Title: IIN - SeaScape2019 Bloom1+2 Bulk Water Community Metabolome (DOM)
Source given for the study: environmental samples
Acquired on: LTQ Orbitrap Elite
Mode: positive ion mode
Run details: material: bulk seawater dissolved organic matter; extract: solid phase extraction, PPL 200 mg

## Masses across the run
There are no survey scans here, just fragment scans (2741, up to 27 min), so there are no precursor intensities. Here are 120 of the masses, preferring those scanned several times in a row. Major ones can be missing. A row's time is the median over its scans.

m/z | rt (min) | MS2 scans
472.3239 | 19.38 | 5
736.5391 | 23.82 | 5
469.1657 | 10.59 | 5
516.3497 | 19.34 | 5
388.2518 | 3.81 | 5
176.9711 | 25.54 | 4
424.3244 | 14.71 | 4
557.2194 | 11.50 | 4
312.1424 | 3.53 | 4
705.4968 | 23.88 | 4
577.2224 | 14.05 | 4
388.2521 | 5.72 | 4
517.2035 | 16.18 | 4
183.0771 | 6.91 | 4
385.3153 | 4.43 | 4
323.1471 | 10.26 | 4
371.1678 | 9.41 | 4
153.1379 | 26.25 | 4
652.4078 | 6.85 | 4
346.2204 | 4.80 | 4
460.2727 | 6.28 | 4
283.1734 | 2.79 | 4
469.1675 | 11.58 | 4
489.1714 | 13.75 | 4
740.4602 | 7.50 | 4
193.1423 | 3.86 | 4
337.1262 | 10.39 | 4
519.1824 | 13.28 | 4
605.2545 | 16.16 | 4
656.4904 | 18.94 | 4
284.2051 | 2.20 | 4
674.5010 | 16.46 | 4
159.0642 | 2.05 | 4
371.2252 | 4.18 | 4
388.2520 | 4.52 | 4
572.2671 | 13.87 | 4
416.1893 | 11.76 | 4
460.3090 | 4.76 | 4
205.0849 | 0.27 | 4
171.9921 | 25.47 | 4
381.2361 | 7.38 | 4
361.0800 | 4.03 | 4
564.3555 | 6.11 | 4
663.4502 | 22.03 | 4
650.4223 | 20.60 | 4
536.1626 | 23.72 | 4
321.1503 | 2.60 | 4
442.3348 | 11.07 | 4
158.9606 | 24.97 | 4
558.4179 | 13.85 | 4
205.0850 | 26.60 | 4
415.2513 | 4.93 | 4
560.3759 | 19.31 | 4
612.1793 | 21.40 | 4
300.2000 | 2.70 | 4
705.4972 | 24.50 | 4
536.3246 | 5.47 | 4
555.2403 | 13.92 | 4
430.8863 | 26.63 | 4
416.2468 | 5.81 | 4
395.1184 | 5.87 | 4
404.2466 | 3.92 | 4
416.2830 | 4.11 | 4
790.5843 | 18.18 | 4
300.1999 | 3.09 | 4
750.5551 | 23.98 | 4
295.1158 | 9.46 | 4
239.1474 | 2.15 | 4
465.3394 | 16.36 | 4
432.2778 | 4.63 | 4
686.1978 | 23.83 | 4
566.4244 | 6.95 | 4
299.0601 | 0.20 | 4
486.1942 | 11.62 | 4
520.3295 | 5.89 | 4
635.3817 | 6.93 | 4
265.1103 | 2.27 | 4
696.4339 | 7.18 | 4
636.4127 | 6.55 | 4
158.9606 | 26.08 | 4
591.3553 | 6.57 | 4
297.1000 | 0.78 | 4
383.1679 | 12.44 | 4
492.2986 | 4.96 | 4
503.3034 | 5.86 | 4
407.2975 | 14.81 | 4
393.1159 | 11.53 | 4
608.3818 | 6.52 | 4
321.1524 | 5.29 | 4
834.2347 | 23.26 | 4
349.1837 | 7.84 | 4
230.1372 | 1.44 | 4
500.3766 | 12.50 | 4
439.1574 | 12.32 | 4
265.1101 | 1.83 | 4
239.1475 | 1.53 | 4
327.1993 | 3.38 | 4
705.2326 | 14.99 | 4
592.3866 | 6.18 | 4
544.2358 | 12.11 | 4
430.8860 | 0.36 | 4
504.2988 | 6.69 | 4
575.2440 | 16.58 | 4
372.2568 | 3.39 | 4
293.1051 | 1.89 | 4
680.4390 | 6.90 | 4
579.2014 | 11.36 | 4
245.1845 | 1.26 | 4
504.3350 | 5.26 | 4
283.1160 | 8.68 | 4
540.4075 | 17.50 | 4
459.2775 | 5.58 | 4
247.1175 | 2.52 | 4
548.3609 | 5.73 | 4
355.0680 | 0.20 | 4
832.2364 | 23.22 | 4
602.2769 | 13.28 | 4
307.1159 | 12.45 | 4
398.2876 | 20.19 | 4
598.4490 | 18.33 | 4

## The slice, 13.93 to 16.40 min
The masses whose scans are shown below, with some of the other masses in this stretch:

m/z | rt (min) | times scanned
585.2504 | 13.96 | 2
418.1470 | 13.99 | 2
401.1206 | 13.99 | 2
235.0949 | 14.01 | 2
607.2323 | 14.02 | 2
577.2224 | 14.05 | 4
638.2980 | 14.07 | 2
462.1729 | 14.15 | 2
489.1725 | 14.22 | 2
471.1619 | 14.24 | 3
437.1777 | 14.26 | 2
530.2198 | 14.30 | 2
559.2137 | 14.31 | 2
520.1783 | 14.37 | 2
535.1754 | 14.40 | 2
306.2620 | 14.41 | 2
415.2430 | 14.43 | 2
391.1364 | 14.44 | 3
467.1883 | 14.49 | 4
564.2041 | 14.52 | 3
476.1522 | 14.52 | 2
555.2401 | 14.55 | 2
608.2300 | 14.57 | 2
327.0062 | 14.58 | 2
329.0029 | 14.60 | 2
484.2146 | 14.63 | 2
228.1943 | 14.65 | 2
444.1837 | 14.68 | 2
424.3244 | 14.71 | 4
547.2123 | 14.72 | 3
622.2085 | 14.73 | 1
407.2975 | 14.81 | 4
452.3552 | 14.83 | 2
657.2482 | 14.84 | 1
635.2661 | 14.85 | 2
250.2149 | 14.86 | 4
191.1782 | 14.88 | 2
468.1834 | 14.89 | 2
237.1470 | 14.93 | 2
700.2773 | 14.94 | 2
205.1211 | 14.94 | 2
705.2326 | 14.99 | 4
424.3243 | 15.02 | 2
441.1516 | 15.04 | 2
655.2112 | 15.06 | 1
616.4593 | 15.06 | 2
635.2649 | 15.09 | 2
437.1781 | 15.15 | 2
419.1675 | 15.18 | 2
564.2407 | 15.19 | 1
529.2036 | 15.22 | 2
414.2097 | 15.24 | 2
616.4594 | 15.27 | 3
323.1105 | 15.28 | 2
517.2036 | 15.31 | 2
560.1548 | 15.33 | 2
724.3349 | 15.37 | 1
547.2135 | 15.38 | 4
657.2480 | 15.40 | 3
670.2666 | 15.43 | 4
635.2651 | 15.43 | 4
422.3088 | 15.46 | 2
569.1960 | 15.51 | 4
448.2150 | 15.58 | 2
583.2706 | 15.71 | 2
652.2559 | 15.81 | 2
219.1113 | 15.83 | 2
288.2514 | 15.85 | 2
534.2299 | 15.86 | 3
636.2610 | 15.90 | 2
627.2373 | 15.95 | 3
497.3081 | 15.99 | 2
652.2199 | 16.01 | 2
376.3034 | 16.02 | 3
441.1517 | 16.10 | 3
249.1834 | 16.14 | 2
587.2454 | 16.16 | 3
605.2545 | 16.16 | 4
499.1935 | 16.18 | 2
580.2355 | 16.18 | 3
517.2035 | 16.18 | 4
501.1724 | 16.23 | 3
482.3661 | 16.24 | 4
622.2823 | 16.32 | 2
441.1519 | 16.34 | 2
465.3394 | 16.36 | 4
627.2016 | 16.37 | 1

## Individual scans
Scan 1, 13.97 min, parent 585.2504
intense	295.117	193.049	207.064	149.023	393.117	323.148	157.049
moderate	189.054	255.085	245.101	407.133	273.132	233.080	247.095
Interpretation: Tentative composition C28H41O13+. Another ion of the same compound would help confirm this.
Fragment ions:
- 149.023 C8H5O3+
- 157.049 C7H9O4+
- 189.054 C11H9O3+
- 193.049 C10H9O4+
- 207.064 C11H11O4+
- 233.080 C13H13O4+
- 245.101 C11H17O6+
- 247.095 C14H15O4+
- 255.085 C12H15O6+
- 273.132 C13H21O6+
- 295.117 C15H19O6+
- 323.148 C17H23O6+
- 393.117 C19H21O9+
- 407.133 C20H23O9+

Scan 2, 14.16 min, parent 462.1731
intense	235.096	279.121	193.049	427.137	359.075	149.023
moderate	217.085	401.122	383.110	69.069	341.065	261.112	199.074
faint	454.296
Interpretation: Likely formula C23H24O9 ([M+NH4]+, ion C23H28NO9+).
Fragment ions:
- 69.069 C5H9+
- 149.023 C8H5O3+
- 193.049 C10H9O4+
- 199.074 C13H11O2+
- 217.085 C13H13O3+
- 235.096 C13H15O4+
- 279.121 C15H19O5+
- 359.075 C18H15O8+
- 383.110 C21H19O7+
- 401.122 C21H21O8+ (loss of C2H7NO)
- 427.137 C23H23O8+ (loss of H2O + NH3)

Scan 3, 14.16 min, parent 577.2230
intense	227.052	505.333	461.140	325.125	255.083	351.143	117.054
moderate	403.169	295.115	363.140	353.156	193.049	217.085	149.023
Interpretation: Likely formula C27H38O12 ([M+Na]+, ion C27H38NaO12+). A better scan would help confirm this.
Fragment ions:
- 117.054 C5H9O3+
- 149.023 C8H5O3+
- 193.049 C10H9O4+
- 217.085 C13H13O3+
- 227.052 C8H12NaO6+
- 255.083 C10H16NaO6+
- 295.115 C15H19O6+
- 325.125 C14H22NaO7+
- 351.143 C18H23O7+
- 353.156 C16H26NaO7+
- 363.140 C17H24NaO7+
- 461.140 C21H26NaO10+

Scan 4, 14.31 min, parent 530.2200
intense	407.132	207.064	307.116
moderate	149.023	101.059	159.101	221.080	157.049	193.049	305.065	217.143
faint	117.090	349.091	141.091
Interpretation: Likely formula C24H32O12 ([M+NH4]+, ion C24H36NO12+). Some main peaks are unassigned, so the spectrum may be mixed.

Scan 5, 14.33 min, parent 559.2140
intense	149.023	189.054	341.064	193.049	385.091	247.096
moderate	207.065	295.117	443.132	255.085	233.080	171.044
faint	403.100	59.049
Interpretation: Tentative composition C29H35O11+.
Fragment ions:
- 149.023 C8H5O3+
- 171.044 C11H7O2+
- 189.054 C11H9O3+
- 193.049 C10H9O4+
- 207.065 C11H11O4+
- 233.080 C13H13O4+
- 247.096 C14H15O4+
- 255.085 C12H15O6+
- 295.117 C15H19O6+
- 341.064 C18H13O7+
- 385.091 C20H17O8+
- 403.100 C20H19O9+
- 443.132 C23H23O9+

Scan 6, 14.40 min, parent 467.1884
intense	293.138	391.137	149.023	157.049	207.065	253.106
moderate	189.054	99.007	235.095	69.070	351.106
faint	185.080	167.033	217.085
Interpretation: Composition C23H31O10+; not identified further.
Fragment ions:
- 69.070 C5H9+
- 99.007 C4H3O3+
- 149.023 C8H5O3+
- 157.049 C7H9O4+
- 185.080 C9H13O4+
- 189.054 C11H9O3+
- 207.065 C11H11O4+
- 235.095 C13H15O4+
- 253.106 C13H17O5+
- 293.138 C16H21O5+
- 351.106 C17H19O8+
- 391.137 C20H23O8+ (loss of C3H8O2)

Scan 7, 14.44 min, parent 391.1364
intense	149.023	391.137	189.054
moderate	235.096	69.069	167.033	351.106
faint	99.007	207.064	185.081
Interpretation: Composition C20H23O8+; not identified further.
Fragment ions:
- 69.069 C5H9+
- 149.023 C8H5O3+
- 167.033 C8H7O4+
- 189.054 C11H9O3+
- 235.096 C13H15O4+
- 351.106 C17H19O8+ (loss of C3H4)
- 391.137 precursor

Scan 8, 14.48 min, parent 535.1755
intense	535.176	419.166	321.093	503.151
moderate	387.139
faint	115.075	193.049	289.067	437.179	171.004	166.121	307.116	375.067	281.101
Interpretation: Likely formula C24H32O12 ([M+Na]+, ion C24H32NaO12+).
Fragment ions:
- 115.075 C6H11O2+
- 193.049 C10H9O4+
- 289.067 C13H14NaO6+
- 307.116 C16H19O6+
- 321.093 C14H18NaO7+
- 375.067 C16H16NaO9+
- 387.139 C19H24NaO7+
- 419.166 C20H28NaO8+
- 437.179 C22H29O9+ (loss of C2H3NaO3)
- 503.151 C23H28NaO11+ (loss of CH4O)
- 535.176 precursor

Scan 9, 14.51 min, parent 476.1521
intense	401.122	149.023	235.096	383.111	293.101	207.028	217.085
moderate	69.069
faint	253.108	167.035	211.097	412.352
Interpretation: Tentative composition C23H26NO10+.
Fragment ions:
- 69.069 C5H9+
- 149.023 C8H5O3+
- 207.028 C10H7O5+
- 217.085 C13H13O3+
- 235.096 C13H15O4+
- 293.101 C15H17O6+
- 383.111 C21H19O7+ (loss of C2H7NO3)
- 401.122 C21H21O8+ (loss of C2H5NO2)

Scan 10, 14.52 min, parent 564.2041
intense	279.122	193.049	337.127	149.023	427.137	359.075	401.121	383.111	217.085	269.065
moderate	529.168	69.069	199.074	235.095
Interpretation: Likely formula C27H30O12 ([M+NH4]+, ion C27H34NO12+).
Fragment ions:
- 69.069 C5H9+
- 149.023 C8H5O3+
- 193.049 C10H9O4+
- 199.074 C13H11O2+
- 217.085 C13H13O3+
- 235.095 C13H15O4+
- 269.065 C12H13O7+
- 279.122 C15H19O5+
- 337.127 C17H21O7+
- 359.075 C18H15O8+
- 383.111 C21H19O7+
- 401.121 C21H21O8+
- 427.137 C23H23O8+
- 529.168 C27H29O11+ (loss of H2O + NH3)

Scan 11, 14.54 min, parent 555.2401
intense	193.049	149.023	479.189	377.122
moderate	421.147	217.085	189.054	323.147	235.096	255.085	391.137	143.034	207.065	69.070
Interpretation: Tentative composition C27H39O12+.
Fragment ions:
- 69.070 C5H9+
- 143.034 C6H7O4+
- 149.023 C8H5O3+
- 189.054 C11H9O3+
- 193.049 C10H9O4+
- 207.065 C11H11O4+
- 217.085 C13H13O3+
- 235.096 C13H15O4+
- 255.085 C12H15O6+
- 323.147 C17H23O6+
- 377.122 C19H21O8+
- 391.137 C20H23O8+
- 421.147 C21H25O9+
- 479.189 C24H31O10+ (loss of C3H8O2)

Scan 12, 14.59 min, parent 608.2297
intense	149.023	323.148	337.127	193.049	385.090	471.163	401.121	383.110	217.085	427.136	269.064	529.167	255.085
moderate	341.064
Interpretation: Likely formula C29H34O13 ([M+NH4]+, ion C29H38NO13+).
Fragment ions:
- 149.023 C8H5O3+
- 193.049 C10H9O4+
- 217.085 C13H13O3+
- 255.085 C12H15O6+
- 269.064 C12H13O7+
- 323.148 C17H23O6+
- 337.127 C17H21O7+
- 341.064 C18H13O7+
- 383.110 C21H19O7+
- 385.090 C20H17O8+
- 401.121 C21H21O8+
- 427.136 C23H23O8+
- 471.163 C25H27O9+
- 529.167 C27H29O11+

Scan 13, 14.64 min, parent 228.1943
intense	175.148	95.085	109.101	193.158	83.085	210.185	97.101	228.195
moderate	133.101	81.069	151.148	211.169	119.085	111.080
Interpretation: Composition C13H26NO2+; not identified further. Class: Fatty Acyls.
Fragment ions:
- 81.069 C6H9+
- 83.085 C6H11+
- 95.085 C7H11+
- 97.101 C7H13+
- 109.101 C8H13+
- 111.080 C7H11O+
- 119.085 C9H11+
- 133.101 C10H13+
- 151.148 C11H19+ (loss of C2H7NO2)
- 175.148 C13H19+ (loss of 2 H2O + NH3)
- 193.158 C13H21O+ (loss of H2O + NH3)
- 210.185 C13H24NO+ (loss of H2O)
- 211.169 C13H23O2+ (loss of NH3)
- 228.195 precursor

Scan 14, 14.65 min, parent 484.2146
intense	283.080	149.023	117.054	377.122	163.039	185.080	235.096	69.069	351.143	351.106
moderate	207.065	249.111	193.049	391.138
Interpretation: Likely formula C23H30O10 ([M+NH4]+, ion C23H34NO10+).
Fragment ions:
- 69.069 C5H9+
- 117.054 C5H9O3+
- 149.023 C8H5O3+
- 163.039 C9H7O3+
- 185.080 C9H13O4+
- 193.049 C10H9O4+
- 207.065 C11H11O4+
- 235.096 C13H15O4+
- 249.111 C14H17O4+
- 283.080 C13H15O7+
- 351.106 C17H19O8+
- 351.143 C18H23O7+
- 391.138 C20H23O8+

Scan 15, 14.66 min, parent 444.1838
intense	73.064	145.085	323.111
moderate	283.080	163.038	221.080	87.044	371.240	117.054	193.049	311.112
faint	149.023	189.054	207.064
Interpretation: Likely formula C20H26O10 ([M+NH4]+, ion C20H30NO10+).
Fragment ions:
- 73.064 C4H9O+
- 87.044 C4H7O2+
- 117.054 C5H9O3+
- 145.085 C7H13O3+
- 163.038 C9H7O3+
- 193.049 C10H9O4+
- 221.080 C12H13O4+
- 283.080 C13H15O7+
- 311.112 C15H19O7+
- 323.111 C16H19O7+

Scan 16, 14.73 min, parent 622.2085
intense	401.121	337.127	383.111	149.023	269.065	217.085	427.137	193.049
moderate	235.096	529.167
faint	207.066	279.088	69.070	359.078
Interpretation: Likely formula C29H32O14 ([M+NH4]+, ion C29H36NO14+).
Fragment ions:
- 69.070 C5H9+
- 149.023 C8H5O3+
- 193.049 C10H9O4+
- 217.085 C13H13O3+
- 235.096 C13H15O4+
- 269.065 C12H13O7+
- 337.127 C17H21O7+
- 383.111 C21H19O7+
- 401.121 C21H21O8+
- 427.137 C23H23O8+
- 529.167 C27H29O11+ (loss of C2H7NO3)

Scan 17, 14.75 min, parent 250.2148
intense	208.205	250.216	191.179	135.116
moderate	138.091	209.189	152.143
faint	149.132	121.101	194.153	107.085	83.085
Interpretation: Composition C16H28NO+; not identified further.
Fragment ions:
- 135.116 C10H15+
- 138.091 C8H12NO+
- 149.132 C11H17+
- 152.143 C10H18N+ (loss of C6H10O)
- 191.179 C14H23+ (loss of C2H5NO)
- 208.205 C14H26N+ (loss of C2H2O)
- 209.189 C14H25O+ (loss of C2H3N)
- 250.216 precursor

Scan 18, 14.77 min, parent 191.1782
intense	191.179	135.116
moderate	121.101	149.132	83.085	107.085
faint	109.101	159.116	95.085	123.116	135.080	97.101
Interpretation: Composition C14H23+; not identified further.
Fragment ions:
- 83.085 C6H11+
- 107.085 C8H11+ (loss of C6H12)
- 109.101 C8H13+ (loss of C6H10)
- 121.101 C9H13+ (loss of C5H10)
- 135.116 C10H15+ (loss of C4H8)
- 149.132 C11H17+ (loss of C3H6)
- 191.179 precursor

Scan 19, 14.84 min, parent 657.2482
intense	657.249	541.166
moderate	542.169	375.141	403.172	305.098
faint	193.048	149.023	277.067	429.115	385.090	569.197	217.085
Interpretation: Likely formula C32H42O13 ([M+Na]+, ion C32H42NaO13+).
Fragment ions:
- 149.023 C8H5O3+
- 193.048 C10H9O4+
- 277.067 C12H14NaO6+
- 305.098 C14H18NaO6+
- 375.141 C18H24NaO7+
- 403.172 C20H28NaO7+
- 541.166 C26H30NaO11+
- 657.249 precursor

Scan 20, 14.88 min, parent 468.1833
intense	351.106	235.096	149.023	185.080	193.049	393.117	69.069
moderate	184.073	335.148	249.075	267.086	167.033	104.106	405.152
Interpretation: Composition C22H30NO10+; not identified further. Class: Carboxylic acids and derivatives.
Fragment ions:
- 69.069 C5H9+
- 149.023 C8H5O3+
- 167.033 C8H7O4+
- 185.080 C9H13O4+
- 193.049 C10H9O4+
- 235.096 C13H15O4+
- 249.075 C13H13O5+
- 267.086 C13H15O6+
- 335.148 C18H23O6+
- 351.106 C17H19O8+
- 393.117 C19H21O9+ (loss of C3H9NO)
- 405.152 C21H25O8+ (loss of CH5NO2)

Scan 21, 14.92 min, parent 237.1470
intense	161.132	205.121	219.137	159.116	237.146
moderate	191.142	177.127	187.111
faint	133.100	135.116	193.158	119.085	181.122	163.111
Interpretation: Composition C14H21O3+; not identified further.
Fragment ions:
- 133.100 C10H13+
- 159.116 C12H15+ (loss of C2H6O3)
- 161.132 C12H17+ (loss of C2H4O3)
- 177.127 C12H17O+ (loss of C2H4O2)
- 187.111 C13H15O+
- 191.142 C13H19O+ (loss of CH2O2)
- 205.121 C13H17O2+ (loss of CH4O)
- 219.137 C14H19O2+ (loss of H2O)
- 237.146 precursor

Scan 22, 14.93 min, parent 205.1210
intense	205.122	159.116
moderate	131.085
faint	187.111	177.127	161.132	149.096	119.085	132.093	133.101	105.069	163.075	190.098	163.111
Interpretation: Composition C13H17O2+; not identified further.
Fragment ions:
- 119.085 C9H11+ (loss of C4H6O2)
- 131.085 C10H11+ (loss of C3H6O2)
- 149.096 C10H13O+ (loss of C3H4O)
- 159.116 C12H15+ (loss of CH2O2)
- 161.132 C12H17+ (loss of CO2)
- 177.127 C12H17O+ (loss of CO)
- 187.111 C13H15O+ (loss of H2O)
- 205.122 precursor

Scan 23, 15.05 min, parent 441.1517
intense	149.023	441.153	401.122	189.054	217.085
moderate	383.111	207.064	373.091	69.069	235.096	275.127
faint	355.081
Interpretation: Composition C24H25O8+; not identified further. Class: Benzene and substituted derivatives.
Fragment ions:
- 69.069 C5H9+
- 149.023 C8H5O3+
- 189.054 C11H9O3+
- 207.064 C11H11O4+
- 217.085 C13H13O3+
- 235.096 C13H15O4+
- 275.127 C16H19O4+
- 355.081 C19H15O7+ (loss of C5H10O)
- 373.091 C19H17O8+ (loss of C5H8)
- 383.111 C21H19O7+ (loss of C3H6O)
- 401.122 C21H21O8+ (loss of C3H4)
- 441.153 precursor

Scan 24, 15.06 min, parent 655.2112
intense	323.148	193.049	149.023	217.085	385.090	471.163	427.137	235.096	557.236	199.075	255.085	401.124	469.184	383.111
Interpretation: Losses from the precursor: H3PO4 to 557.236.

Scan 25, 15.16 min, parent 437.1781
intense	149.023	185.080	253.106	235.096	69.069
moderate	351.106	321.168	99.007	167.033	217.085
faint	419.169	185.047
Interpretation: Composition C22H29O9+; not identified further.
Ranked candidates for C22H28O9 [M+H]+:
- CC(C)(CO)COC(=O)c1ccc(C(=O)OCC(C)(C)COC(=O)C=CC(=O)O)cc1 (in silico), p=0.13
- other, p=0.87
Fragment ions:
- 69.069 C5H9+
- 99.007 C4H3O3+
- 149.023 C8H5O3+
- 167.033 C8H7O4+
- 185.080 C9H13O4+
- 217.085 C13H13O3+
- 235.096 C13H15O4+
- 253.106 C13H17O5+
- 321.168 C18H25O5+
- 351.106 C17H19O8+ (loss of C5H10O)
- 419.169 C22H27O8+ (loss of H2O)

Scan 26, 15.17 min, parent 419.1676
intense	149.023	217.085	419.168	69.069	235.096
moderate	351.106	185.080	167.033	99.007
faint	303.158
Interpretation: Tentative composition C22H27O8+.
Fragment ions:
- 69.069 C5H9+
- 99.007 C4H3O3+
- 149.023 C8H5O3+
- 167.033 C8H7O4+
- 185.080 C9H13O4+
- 217.085 C13H13O3+
- 235.096 C13H15O4+
- 351.106 C17H19O8+ (loss of C5H8)
- 419.168 precursor

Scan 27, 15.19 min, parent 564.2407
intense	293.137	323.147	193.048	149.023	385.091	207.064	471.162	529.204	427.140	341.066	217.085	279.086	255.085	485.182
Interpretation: Likely formula C28H34O11 ([M+NH4]+, ion C28H38NO11+).
Fragment ions:
- 149.023 C8H5O3+
- 193.048 C10H9O4+
- 207.064 C11H11O4+
- 217.085 C13H13O3+
- 255.085 C12H15O6+
- 279.086 C14H15O6+
- 293.137 C16H21O5+
- 323.147 C17H23O6+
- 471.162 C25H27O9+
- 529.204 C28H33O10+ (loss of H2O + NH3)

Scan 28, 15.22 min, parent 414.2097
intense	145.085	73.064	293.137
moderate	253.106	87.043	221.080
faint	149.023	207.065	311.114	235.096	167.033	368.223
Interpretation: Likely formula C20H28O8 ([M+NH4]+, ion C20H32NO8+). Class: Benzene and substituted derivatives.
Fragment ions:
- 73.064 C4H9O+
- 87.043 C4H7O2+
- 145.085 C7H13O3+
- 221.080 C12H13O4+
- 253.106 C13H17O5+
- 293.137 C16H21O5+

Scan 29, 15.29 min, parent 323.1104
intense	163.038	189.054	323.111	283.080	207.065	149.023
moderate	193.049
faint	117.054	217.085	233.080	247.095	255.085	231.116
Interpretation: Tentative composition C16H19O7+.
Fragment ions:
- 117.054 C5H9O3+
- 149.023 C8H5O3+
- 163.038 C9H7O3+
- 189.054 C11H9O3+
- 193.049 C10H9O4+
- 207.065 C11H11O4+
- 217.085 C13H13O3+
- 283.080 C13H15O7+ (loss of C3H4)
- 323.111 precursor

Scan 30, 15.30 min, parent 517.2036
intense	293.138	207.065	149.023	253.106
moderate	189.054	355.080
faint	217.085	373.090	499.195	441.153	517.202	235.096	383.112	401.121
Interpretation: Composition C27H33O10+; not identified further.
Fragment ions:
- 149.023 C8H5O3+
- 189.054 C11H9O3+
- 207.065 C11H11O4+
- 217.085 C13H13O3+
- 253.106 C13H17O5+
- 293.138 C16H21O5+
- 355.080 C19H15O7+
- 517.202 precursor

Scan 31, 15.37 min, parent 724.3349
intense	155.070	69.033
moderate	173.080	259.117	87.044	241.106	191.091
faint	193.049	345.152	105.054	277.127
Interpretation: Likely formula C32H50O17 ([M+NH4]+, ion C32H54NO17+). Class: Carboxylic acids and derivatives.
Ranked candidates for C32H50O17 [M+NH4]+:
- CC(O)CC(=O)OC(C)CC(=O)OC(C)CC(=O)OC(C)CC(=O)OC(C)CC(=O)OC(C)CC(=O)OC(C)CC(=O)OC(C)CC(=O)O (in silico), p=0.23
- other, p=0.77
Fragment ions:
- 69.033 C4H5O+
- 87.044 C4H7O2+
- 155.070 C8H11O3+
- 173.080 C8H13O4+
- 191.091 C8H15O5+
- 193.049 C10H9O4+
- 241.106 C12H17O5+
- 259.117 C12H19O6+

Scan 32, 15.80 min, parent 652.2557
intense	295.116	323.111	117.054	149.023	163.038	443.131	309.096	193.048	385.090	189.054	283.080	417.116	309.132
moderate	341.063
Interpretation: Likely formula C31H38O14 ([M+NH4]+, ion C31H42NO14+).
Fragment ions:
- 117.054 C5H9O3+
- 149.023 C8H5O3+
- 163.038 C9H7O3+
- 189.054 C11H9O3+
- 193.048 C10H9O4+
- 283.080 C13H15O7+
- 295.116 C15H19O6+
- 309.096 C15H17O7+
- 309.132 C16H21O6+
- 323.111 C16H19O7+
- 341.063 C18H13O7+
- 385.090 C20H17O8+
- 417.116 C21H21O9+
- 443.131 C23H23O9+

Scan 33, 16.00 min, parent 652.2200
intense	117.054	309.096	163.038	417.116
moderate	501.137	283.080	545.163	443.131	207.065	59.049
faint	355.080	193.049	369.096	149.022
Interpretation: Likely formula C30H34O15 ([M+NH4]+, ion C30H38NO15+). Class: Carboxylic acids and derivatives.
Fragment ions:
- 59.049 C3H7O+
- 117.054 C5H9O3+
- 163.038 C9H7O3+
- 207.065 C11H11O4+
- 283.080 C13H15O7+
- 309.096 C15H17O7+
- 417.116 C21H21O9+
- 443.131 C23H23O9+
- 501.137 C25H25O11+
- 545.163 C27H29O12+

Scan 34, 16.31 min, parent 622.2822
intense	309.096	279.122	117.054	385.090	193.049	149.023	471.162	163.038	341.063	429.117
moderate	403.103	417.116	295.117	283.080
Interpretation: Likely formula C31H40O12 ([M+NH4]+, ion C31H44NO12+).
Fragment ions:
- 117.054 C5H9O3+
- 149.023 C8H5O3+
- 163.038 C9H7O3+
- 193.049 C10H9O4+
- 279.122 C15H19O5+
- 283.080 C13H15O7+
- 295.117 C15H19O6+
- 309.096 C15H17O7+
- 417.116 C21H21O9+

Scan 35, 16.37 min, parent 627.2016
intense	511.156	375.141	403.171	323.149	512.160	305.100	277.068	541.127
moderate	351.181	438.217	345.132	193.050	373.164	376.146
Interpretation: Likely formula C30H36O13 ([M+Na]+, ion C30H36NaO13+). Class: Carboxylic acids and derivatives.
Fragment ions:
- 277.068 C12H14NaO6+
- 305.100 C16H17O6+
- 323.149 C17H23O6+
- 345.132 C19H21O6+
- 373.164 C21H25O6+
- 375.141 C20H23O7+
- 403.171 C20H28NaO7+
- 511.156 C25H28NaO10+

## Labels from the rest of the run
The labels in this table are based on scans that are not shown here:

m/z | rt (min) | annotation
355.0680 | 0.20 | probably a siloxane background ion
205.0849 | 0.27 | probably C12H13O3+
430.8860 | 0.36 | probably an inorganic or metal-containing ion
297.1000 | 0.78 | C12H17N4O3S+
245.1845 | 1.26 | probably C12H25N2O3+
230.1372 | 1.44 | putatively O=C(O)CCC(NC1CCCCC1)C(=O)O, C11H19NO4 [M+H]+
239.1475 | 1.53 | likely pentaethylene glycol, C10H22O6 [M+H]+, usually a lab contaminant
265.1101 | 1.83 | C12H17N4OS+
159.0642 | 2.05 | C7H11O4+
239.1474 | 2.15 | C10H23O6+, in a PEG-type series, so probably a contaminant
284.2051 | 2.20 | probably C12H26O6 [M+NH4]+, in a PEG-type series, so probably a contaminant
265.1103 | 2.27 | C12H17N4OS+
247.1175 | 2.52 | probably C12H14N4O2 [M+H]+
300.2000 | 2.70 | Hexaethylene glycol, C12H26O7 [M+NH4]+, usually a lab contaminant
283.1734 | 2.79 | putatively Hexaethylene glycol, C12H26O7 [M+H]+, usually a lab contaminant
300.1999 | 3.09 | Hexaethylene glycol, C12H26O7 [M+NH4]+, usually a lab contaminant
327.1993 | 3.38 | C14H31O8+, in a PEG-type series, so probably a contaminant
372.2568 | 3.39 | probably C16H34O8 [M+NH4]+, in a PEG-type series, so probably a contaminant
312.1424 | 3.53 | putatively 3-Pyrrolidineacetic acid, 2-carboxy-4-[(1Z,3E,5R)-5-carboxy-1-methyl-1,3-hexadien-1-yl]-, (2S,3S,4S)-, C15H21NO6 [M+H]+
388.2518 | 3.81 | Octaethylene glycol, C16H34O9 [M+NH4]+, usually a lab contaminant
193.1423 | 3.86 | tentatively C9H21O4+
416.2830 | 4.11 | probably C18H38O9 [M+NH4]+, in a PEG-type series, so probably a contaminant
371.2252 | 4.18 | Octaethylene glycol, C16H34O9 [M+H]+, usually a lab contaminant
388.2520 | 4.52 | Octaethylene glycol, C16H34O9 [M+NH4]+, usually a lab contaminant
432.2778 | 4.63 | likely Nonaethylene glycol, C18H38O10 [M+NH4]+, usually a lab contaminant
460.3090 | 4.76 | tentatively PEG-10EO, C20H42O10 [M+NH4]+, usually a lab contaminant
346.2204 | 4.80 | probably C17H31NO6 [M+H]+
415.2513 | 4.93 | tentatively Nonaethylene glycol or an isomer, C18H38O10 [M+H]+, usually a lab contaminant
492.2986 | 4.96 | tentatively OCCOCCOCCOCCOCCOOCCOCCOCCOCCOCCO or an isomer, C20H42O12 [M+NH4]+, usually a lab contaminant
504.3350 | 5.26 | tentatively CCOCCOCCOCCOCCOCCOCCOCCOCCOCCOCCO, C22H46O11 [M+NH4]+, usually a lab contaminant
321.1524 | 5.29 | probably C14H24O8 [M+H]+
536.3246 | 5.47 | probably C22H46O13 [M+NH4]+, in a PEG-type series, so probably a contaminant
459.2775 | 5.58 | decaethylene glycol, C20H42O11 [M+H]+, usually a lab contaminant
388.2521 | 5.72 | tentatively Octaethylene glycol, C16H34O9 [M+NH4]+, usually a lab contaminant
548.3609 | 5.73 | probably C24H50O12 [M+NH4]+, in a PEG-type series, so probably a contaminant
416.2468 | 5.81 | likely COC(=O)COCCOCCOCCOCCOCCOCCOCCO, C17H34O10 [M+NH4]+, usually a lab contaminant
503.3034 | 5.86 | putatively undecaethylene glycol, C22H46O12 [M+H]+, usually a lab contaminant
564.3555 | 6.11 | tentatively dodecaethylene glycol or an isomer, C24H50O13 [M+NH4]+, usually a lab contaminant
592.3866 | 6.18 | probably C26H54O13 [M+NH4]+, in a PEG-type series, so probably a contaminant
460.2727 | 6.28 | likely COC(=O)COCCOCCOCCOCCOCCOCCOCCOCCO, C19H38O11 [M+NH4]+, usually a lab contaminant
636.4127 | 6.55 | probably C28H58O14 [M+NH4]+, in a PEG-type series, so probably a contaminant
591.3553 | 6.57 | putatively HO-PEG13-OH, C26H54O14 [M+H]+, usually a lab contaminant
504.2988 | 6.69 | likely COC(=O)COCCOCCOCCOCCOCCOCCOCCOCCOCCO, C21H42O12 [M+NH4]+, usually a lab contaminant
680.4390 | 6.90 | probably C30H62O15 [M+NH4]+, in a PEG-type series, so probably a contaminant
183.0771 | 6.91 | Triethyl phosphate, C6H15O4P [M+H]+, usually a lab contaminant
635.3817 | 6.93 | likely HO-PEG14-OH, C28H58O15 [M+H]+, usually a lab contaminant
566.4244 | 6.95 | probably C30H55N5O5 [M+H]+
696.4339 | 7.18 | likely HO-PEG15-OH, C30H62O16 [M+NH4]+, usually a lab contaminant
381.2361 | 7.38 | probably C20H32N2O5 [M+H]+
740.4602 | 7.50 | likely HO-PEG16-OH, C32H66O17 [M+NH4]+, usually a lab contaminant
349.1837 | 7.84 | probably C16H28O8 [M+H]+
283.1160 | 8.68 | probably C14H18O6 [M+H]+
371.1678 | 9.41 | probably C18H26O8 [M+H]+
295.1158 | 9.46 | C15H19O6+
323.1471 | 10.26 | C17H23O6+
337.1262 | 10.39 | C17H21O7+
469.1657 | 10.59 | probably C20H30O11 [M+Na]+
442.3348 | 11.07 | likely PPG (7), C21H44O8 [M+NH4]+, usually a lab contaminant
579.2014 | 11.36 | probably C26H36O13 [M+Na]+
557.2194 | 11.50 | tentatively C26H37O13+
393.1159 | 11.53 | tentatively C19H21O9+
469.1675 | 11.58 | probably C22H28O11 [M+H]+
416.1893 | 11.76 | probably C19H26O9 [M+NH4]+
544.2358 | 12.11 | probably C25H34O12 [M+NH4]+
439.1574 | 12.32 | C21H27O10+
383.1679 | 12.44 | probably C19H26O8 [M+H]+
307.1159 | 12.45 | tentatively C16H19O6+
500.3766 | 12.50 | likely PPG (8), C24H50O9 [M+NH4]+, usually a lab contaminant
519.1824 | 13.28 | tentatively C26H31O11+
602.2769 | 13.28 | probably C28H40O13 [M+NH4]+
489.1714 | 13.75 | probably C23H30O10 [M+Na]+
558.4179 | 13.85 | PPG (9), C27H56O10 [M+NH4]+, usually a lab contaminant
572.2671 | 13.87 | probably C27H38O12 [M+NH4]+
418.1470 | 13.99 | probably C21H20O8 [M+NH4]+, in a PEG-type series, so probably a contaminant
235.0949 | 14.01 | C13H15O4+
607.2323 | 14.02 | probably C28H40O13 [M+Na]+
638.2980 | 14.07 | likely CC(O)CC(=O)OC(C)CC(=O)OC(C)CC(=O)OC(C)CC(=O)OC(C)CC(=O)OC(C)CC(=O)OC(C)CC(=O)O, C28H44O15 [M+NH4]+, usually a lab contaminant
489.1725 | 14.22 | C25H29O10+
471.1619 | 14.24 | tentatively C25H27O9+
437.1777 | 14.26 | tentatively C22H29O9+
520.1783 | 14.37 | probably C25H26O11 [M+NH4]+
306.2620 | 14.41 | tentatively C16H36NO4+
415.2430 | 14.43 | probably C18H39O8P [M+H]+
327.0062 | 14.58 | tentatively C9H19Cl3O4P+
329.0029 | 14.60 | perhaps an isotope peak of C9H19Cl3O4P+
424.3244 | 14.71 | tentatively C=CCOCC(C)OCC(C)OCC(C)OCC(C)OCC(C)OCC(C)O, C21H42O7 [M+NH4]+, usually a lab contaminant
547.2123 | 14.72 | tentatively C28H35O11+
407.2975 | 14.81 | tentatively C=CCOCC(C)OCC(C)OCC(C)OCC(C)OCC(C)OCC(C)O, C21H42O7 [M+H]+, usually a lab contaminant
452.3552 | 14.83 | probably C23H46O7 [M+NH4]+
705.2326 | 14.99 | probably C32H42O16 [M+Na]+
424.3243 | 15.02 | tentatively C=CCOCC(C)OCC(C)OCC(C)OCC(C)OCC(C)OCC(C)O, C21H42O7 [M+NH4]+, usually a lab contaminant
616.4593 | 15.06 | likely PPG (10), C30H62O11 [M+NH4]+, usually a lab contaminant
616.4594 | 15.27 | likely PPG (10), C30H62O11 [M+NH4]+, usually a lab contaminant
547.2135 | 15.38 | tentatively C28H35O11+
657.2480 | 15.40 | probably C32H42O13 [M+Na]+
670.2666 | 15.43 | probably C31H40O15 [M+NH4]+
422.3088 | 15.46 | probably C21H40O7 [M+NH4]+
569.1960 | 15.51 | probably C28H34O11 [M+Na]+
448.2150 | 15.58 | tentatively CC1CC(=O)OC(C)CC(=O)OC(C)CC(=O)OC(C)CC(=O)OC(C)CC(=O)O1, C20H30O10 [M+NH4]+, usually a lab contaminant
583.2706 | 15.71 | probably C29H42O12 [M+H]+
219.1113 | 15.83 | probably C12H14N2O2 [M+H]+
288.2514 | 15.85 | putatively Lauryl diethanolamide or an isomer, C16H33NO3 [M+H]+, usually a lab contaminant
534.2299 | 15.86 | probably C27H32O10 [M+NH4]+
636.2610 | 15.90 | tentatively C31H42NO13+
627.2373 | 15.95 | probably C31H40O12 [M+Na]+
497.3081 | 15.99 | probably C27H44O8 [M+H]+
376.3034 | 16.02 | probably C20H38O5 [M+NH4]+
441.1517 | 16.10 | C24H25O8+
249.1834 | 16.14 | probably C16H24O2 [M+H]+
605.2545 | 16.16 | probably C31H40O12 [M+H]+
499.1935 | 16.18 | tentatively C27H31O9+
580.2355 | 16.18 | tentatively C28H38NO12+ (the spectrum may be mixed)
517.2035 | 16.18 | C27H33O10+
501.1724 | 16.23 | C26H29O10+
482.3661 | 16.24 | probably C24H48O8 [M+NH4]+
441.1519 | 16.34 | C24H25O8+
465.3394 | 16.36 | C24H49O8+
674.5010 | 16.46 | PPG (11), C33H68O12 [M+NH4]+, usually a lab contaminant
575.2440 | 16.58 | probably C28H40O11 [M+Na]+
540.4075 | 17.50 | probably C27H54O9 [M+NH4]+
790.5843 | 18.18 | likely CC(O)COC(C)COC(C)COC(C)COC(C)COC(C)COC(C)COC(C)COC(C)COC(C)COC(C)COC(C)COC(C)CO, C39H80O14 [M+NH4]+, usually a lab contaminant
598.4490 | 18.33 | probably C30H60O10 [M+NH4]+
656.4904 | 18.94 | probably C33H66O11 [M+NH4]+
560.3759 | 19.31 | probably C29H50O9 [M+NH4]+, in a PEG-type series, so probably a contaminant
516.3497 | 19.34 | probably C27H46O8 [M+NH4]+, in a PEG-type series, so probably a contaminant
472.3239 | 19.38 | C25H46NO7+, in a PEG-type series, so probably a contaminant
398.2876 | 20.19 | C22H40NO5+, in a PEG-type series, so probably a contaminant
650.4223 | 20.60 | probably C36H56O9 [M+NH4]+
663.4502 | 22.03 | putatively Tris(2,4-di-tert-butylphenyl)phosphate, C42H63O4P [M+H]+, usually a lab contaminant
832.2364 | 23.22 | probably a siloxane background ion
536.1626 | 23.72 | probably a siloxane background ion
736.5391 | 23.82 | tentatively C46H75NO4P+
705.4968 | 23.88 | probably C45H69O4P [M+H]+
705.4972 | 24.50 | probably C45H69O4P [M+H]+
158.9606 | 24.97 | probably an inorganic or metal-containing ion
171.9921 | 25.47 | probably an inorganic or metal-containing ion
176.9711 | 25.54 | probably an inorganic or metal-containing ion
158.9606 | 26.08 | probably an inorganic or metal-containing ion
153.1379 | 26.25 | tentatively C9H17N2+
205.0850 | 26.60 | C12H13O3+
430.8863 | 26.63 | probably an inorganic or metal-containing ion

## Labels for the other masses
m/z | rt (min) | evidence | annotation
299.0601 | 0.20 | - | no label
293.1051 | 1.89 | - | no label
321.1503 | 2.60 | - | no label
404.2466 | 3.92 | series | likely an ethoxylated polymer, in a series 44.026 Da apart in neutral mass
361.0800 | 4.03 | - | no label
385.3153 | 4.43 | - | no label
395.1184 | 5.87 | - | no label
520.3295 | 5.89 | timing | probably [M+NH4]+ of the molecule that gives 503.3034 (putatively undecaethylene glycol), usually a lab contaminant
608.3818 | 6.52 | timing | probably [M+NH4]+ of the molecule that gives 591.3553 (putatively HO-PEG13-OH), usually a lab contaminant
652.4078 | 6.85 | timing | probably [M+NH4]+ of the molecule that gives 635.3817 (likely HO-PEG14-OH), usually a lab contaminant
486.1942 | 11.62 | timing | probably [M+NH4]+ of the molecule that gives 469.1675 (C22H28O11)
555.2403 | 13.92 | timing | probably [M+H]+ of the molecule that gives 572.2671 (C27H38O12)
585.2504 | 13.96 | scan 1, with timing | probably [M+H]+ of the molecule that gives 607.2323 (C28H40O13)
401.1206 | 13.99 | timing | probably [M+H]+ of the molecule that gives 418.1470 (C21H20O8), in a PEG-type series, so probably a contaminant
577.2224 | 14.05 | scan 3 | probably C27H38O12 [M+Na]+
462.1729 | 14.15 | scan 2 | probably C23H24O9 [M+NH4]+, in a PEG-type series, so probably a contaminant
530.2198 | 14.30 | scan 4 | probably C24H32O12 [M+NH4]+ (the spectrum may be mixed)
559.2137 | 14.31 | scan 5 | tentatively C29H35O11+
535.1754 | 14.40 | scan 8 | probably C24H32O12 [M+Na]+
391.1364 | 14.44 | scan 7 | C20H23O8+
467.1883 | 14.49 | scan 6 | C23H31O10+
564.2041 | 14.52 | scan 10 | probably C27H30O12 [M+NH4]+
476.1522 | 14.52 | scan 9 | tentatively C23H26NO10+
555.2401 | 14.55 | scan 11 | tentatively C27H39O12+
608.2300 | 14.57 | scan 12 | probably C29H34O13 [M+NH4]+
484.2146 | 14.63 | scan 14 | probably C23H30O10 [M+NH4]+
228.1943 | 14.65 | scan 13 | C13H26NO2+
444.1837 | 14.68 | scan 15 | probably C20H26O10 [M+NH4]+
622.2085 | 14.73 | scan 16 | probably C29H32O14 [M+NH4]+
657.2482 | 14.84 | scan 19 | probably C32H42O13 [M+Na]+
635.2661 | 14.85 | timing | probably [M+H]+ of the molecule that gives 657.2482 (C32H42O13)
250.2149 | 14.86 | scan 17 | C16H28NO+
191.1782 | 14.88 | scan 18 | C14H23+
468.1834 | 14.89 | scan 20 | C22H30NO10+
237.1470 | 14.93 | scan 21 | C14H21O3+
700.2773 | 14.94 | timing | probably [M+NH4]+ of the molecule that gives 705.2326 (C32H42O16)
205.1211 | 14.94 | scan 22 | C13H17O2+
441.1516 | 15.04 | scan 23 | C24H25O8+
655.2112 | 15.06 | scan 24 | no label
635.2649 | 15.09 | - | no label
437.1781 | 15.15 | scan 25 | C22H29O9+
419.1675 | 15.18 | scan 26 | tentatively C22H27O8+
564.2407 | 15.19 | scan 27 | probably C28H34O11 [M+NH4]+
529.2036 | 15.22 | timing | probably [M+H-H2O]+ of the molecule that gives 564.2407 (C28H34O11)
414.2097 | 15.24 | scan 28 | probably C20H28O8 [M+NH4]+
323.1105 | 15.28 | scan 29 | tentatively C16H19O7+
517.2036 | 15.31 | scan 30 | C27H33O10+
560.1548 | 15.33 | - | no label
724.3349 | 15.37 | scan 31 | probably C32H50O17 [M+NH4]+
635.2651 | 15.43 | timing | probably [M+H]+ of the molecule that gives 657.2480 (C32H42O13)
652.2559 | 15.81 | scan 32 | probably C31H38O14 [M+NH4]+
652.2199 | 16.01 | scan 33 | probably C30H34O15 [M+NH4]+
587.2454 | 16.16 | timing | probably [M+H-H2O]+ of the molecule that gives 605.2545 (C31H40O12)
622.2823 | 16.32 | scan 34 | probably C31H40O12 [M+NH4]+
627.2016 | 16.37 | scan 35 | probably C30H36O13 [M+Na]+
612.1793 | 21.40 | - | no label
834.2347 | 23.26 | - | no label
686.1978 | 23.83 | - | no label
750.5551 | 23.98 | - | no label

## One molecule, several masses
- At 5.86 min, 2 masses probably come from one molecule, putatively undecaethylene glycol (C22H46O12), usually a lab contaminant: 503.3034 [M+H]+ and 520.3295 [M+NH4]+.
- At 6.57 min, 2 masses probably come from one molecule, putatively HO-PEG13-OH (C26H54O14), usually a lab contaminant: 591.3553 [M+H]+ and 608.3818 [M+NH4]+.
- At 6.93 min, 2 masses probably come from one molecule, likely HO-PEG14-OH (C28H58O15), usually a lab contaminant: 635.3817 [M+H]+ and 652.4078 [M+NH4]+.
- At 11.58 min, 2 masses probably come from one molecule, C22H28O11: 469.1675 [M+H]+ and 486.1942 [M+NH4]+.
- At 13.87 min, 2 masses probably come from one molecule, C27H38O12: 572.2671 [M+NH4]+ and 555.2403 [M+H]+.
- At 13.99 min, 2 masses probably come from one molecule, C21H20O8, in a PEG-type series, so probably a contaminant: 418.1470 [M+NH4]+ and 401.1206 [M+H]+.
- At 14.02 min, 2 masses probably come from one molecule, C28H40O13: 607.2323 [M+Na]+ and 585.2504 [M+H]+.
- At 14.84 min, 2 masses probably come from one molecule, C32H42O13: 657.2482 [M+Na]+ and 635.2661 [M+H]+.
- At 14.99 min, 2 masses probably come from one molecule, C32H42O16: 705.2326 [M+Na]+ and 700.2773 [M+NH4]+.
- At 15.19 min, 2 masses probably come from one molecule, C28H34O11: 564.2407 [M+NH4]+ and 529.2036 [M+H-H2O]+.
- At 15.40 min, 2 masses probably come from one molecule, C32H42O13: 657.2480 [M+Na]+ and 635.2651 [M+H]+.
- At 16.16 min, 2 masses probably come from one molecule, C31H40O12: 605.2545 [M+H]+ and 587.2454 [M+H-H2O]+.